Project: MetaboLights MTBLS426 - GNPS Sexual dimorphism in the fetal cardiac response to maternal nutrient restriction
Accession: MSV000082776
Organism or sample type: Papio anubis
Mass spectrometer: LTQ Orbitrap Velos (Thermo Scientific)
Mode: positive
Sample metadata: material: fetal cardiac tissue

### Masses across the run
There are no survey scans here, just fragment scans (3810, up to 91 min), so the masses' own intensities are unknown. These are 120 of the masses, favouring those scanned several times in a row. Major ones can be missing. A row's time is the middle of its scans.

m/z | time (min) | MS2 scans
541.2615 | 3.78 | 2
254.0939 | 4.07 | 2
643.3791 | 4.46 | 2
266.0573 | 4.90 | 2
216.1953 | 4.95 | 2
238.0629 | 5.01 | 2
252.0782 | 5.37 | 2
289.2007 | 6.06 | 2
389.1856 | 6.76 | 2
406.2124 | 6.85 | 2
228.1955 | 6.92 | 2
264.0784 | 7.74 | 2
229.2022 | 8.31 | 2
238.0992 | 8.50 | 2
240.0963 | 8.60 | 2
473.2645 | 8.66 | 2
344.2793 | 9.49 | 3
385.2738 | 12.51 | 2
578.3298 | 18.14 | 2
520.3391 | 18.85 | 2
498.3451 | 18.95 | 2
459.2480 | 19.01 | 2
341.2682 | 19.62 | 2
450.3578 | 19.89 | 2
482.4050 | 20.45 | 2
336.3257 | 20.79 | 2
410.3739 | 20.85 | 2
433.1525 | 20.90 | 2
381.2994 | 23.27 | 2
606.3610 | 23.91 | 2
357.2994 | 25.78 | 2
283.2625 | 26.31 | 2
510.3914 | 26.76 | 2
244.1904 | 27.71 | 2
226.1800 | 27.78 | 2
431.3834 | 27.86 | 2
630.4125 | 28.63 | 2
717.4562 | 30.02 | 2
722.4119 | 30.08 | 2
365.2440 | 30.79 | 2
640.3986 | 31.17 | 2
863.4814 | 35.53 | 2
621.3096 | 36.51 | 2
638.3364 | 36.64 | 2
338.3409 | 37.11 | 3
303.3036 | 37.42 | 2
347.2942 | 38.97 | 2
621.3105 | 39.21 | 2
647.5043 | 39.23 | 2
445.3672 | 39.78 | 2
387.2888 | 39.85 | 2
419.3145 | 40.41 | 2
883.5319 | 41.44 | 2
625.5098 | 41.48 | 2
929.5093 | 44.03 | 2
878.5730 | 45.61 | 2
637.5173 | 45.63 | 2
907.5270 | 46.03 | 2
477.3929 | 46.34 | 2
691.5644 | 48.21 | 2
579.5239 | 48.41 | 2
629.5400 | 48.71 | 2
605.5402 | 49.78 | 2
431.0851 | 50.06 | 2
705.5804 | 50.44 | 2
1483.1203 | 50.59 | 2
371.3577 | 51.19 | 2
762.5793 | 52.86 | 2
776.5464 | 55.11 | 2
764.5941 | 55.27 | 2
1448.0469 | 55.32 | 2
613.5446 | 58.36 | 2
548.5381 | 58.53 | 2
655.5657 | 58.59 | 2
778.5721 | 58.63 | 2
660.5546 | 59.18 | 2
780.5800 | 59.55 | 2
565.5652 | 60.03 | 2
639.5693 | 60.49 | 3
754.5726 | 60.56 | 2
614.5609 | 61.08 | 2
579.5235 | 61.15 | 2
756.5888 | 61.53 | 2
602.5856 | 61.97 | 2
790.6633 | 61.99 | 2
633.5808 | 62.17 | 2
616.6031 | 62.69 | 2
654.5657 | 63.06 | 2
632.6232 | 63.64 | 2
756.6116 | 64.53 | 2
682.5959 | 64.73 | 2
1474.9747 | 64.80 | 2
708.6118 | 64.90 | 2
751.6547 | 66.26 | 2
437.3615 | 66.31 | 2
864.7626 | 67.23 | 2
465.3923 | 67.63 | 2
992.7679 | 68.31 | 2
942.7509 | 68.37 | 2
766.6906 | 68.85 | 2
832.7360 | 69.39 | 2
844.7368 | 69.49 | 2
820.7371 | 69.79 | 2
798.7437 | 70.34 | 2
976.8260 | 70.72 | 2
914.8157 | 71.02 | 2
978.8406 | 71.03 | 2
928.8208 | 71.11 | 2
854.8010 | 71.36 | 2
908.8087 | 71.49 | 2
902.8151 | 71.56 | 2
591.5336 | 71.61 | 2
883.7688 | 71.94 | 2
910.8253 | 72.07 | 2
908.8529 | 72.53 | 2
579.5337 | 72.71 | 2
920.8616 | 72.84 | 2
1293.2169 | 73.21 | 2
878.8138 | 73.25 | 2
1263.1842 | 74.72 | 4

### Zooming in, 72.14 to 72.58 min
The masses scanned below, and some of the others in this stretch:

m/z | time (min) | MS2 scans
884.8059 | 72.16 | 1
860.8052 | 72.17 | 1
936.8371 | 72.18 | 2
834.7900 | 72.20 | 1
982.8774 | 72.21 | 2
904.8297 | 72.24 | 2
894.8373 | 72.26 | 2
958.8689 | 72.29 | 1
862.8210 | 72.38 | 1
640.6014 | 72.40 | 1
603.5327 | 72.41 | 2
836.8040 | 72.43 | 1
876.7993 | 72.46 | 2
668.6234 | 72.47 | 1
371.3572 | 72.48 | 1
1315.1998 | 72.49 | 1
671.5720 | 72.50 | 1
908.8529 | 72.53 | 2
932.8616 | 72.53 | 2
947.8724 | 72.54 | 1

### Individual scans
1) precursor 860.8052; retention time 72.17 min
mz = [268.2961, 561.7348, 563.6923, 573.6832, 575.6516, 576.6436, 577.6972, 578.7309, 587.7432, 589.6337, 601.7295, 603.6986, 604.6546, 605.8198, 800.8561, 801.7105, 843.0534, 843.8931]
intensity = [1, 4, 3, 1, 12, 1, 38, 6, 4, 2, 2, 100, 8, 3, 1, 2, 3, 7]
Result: Ion formula probably C55H106NO5+. A better scan would help confirm this.

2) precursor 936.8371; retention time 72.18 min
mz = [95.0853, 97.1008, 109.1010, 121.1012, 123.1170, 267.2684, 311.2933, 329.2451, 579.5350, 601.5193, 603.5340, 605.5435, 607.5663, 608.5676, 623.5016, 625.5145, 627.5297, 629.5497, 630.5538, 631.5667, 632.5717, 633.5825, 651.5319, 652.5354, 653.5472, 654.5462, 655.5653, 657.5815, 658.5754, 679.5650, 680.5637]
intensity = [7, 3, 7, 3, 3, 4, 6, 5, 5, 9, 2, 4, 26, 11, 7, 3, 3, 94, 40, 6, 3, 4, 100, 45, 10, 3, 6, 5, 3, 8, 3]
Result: Ion formula probably C61H110NO5+. This ion alone may not settle the call. Confidence 0.52.
Fragment ions: 95.0853: C7H11+; 109.1010: C8H13+; 267.2684: C18H35O+; 311.2933: C20H39O2+; 579.5350: C37H71O4+; 601.5193: C39H69O4+; 607.5663: C39H75O4+; 623.5016: C41H67O4+; 629.5497: C41H73O4+; 631.5667: C41H75O4+; 633.5825: C41H77O4+; 651.5319: C43H71O4+; 653.5472: C43H73O4+; 655.5653: C43H75O4+; 657.5815: C43H77O4+; 679.5650: C45H75O4+

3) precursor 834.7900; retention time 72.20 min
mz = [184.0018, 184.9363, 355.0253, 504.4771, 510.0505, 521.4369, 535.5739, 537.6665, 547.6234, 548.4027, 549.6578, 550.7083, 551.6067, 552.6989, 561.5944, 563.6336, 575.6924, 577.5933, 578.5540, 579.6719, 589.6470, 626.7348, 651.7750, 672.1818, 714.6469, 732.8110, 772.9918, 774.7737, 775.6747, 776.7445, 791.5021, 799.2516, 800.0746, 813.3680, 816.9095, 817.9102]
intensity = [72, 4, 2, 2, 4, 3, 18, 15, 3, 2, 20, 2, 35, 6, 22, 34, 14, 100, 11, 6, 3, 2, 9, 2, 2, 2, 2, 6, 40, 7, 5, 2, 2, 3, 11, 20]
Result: Ion formula probably C53H104NO5+.

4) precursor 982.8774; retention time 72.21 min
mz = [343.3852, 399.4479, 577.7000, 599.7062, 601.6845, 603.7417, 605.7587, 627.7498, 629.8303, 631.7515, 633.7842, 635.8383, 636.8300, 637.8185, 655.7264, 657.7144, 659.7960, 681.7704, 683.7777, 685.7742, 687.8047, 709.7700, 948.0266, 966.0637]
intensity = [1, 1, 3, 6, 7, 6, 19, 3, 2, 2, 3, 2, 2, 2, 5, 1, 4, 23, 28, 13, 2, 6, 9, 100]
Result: Ion formula probably C63H116NO6+. Some main peaks are unassigned, so the spectrum may be mixed.

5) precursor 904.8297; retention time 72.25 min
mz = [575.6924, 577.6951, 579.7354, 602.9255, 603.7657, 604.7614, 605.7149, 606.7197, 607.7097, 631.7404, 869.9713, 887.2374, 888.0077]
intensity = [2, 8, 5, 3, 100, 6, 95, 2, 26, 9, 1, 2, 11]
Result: Ion formula probably C57H110NO6+. A better scan would help confirm this.

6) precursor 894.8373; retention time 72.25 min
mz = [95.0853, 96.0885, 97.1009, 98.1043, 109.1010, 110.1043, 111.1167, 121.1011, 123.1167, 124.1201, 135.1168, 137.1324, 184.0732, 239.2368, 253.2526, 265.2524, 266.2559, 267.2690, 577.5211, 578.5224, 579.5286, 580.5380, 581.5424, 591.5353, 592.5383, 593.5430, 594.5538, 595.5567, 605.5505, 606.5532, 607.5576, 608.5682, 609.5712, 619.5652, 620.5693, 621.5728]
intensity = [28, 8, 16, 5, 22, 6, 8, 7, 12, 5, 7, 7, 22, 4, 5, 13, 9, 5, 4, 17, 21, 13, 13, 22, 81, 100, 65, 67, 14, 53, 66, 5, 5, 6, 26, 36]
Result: Composition C56H110NO6+; not identified further. The selected precursor is its M+2 isotope peak.

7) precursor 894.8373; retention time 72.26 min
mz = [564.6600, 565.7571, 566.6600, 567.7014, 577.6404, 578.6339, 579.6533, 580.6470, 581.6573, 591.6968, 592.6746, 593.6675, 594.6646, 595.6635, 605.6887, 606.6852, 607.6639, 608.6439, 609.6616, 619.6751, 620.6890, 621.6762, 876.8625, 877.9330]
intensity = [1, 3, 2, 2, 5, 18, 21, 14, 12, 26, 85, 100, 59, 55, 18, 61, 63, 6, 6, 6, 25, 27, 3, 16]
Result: Ion formula probably C56H110NO6+. The selected precursor is its M+2 isotope peak.

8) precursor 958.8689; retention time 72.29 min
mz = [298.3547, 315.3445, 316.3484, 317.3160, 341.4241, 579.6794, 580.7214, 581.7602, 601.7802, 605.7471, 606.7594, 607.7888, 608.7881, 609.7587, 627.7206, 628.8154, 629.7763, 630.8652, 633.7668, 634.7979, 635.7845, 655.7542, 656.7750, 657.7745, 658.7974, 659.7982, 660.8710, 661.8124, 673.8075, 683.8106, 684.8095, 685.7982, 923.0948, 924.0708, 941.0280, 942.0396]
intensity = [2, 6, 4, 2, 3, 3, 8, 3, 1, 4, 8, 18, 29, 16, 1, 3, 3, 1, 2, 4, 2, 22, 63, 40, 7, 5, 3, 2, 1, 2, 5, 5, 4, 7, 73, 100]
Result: Ion formula probably C61H114NO6+. The selected precursor is its M+2 isotope peak.

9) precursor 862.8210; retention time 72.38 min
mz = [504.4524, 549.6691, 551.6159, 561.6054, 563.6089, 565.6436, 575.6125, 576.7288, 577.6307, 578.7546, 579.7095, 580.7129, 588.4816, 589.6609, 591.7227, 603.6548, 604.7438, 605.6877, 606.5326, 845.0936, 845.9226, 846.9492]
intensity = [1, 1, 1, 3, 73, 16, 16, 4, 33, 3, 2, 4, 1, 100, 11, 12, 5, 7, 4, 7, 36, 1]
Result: Ion formula probably C55H108NO5+. Confidence 0.55.
Fragment ions: 575.6125: C40H79O+; 577.6307: C40H81O+; 589.6609: C42H85+

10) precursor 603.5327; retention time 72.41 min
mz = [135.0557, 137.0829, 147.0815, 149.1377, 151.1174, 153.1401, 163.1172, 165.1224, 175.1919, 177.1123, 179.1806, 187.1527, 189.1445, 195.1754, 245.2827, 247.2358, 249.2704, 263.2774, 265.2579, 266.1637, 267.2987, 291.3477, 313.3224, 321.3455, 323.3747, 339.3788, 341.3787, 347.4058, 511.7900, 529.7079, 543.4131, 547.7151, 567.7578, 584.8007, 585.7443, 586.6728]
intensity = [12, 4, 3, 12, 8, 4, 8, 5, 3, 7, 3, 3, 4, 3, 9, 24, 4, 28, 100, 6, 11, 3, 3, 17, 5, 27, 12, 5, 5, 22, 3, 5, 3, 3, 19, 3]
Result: Ion formula probably C39H71O4+. Some main peaks are unassigned, so the spectrum may be mixed.

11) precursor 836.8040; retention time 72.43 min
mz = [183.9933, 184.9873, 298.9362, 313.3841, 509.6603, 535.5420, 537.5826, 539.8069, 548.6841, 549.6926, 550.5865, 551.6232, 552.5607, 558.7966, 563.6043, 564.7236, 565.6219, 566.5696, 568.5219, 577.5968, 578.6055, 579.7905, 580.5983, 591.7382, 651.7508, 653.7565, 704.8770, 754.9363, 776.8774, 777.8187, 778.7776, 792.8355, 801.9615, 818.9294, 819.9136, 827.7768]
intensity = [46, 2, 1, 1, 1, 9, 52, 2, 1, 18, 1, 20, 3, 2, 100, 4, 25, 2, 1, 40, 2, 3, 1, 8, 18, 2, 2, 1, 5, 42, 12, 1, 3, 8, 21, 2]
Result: Ion formula probably C53H106NO5+.

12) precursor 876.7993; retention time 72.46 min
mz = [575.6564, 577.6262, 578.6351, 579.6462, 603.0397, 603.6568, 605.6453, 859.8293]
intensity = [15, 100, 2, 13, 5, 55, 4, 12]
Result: C55H106NO6+; most likely C55H102O6 as [M+NH4]+. No structure assigned. Confidence 0.93. Class: Glycerolipids. A better scan would help confirm this.
Fragment ions: 577.6262: C40H81O+; 579.6462: C40H83O+

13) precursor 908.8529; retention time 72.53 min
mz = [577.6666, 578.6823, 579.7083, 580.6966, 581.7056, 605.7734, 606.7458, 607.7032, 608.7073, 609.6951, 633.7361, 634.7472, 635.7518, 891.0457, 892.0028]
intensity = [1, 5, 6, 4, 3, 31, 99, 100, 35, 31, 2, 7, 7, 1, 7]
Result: Ion formula probably C57H112NO6+. The selected precursor is its M+2 isotope peak.

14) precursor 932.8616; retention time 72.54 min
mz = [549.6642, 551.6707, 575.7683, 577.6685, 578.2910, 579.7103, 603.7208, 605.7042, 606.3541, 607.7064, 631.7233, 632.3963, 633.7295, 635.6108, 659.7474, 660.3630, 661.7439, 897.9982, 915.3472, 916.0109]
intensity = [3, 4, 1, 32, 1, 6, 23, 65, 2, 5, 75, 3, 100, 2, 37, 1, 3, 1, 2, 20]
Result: C59H114NO6+; most likely C59H110O6 as [M+NH4]+. No structure assigned.

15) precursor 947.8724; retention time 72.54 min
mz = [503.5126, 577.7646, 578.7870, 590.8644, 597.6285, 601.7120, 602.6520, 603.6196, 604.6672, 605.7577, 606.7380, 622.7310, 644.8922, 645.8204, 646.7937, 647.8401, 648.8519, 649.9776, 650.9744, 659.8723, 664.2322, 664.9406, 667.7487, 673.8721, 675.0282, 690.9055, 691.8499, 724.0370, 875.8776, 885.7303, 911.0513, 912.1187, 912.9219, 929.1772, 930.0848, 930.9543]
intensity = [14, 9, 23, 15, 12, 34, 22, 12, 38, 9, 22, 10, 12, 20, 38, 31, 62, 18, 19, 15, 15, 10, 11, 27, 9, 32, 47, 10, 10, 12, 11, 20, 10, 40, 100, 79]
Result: Ion formula probably C59H115N2O6+. This ion alone may not settle the call.

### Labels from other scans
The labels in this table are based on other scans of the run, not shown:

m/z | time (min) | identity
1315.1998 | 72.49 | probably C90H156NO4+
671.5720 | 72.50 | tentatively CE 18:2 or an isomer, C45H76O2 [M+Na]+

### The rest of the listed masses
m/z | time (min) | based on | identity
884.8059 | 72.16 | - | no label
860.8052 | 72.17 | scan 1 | tentatively C55H106NO5+
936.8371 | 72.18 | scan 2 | tentatively C61H110NO5+
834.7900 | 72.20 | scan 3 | tentatively C53H104NO5+
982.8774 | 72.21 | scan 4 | tentatively C63H116NO6+ (the spectrum may be mixed)
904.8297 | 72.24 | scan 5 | tentatively C57H110NO6+
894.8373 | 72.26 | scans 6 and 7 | perhaps an isotope peak of C56H110NO6+
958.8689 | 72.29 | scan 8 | perhaps an isotope peak of C61H114NO6+
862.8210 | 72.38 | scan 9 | tentatively C55H108NO5+
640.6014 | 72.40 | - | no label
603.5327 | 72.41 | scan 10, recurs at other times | tentatively C39H71O4+ (the spectrum may be mixed) (perhaps background, or a peak's tail)
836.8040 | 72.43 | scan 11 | tentatively C53H106NO5+
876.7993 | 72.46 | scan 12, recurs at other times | probably C55H102O6 [M+NH4]+ (perhaps background, or a peak's tail)
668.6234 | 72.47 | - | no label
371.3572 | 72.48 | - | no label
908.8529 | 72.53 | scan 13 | perhaps an isotope peak of C57H112NO6+
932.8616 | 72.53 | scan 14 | probably C59H110O6 [M+NH4]+
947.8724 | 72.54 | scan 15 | tentatively C59H115N2O6+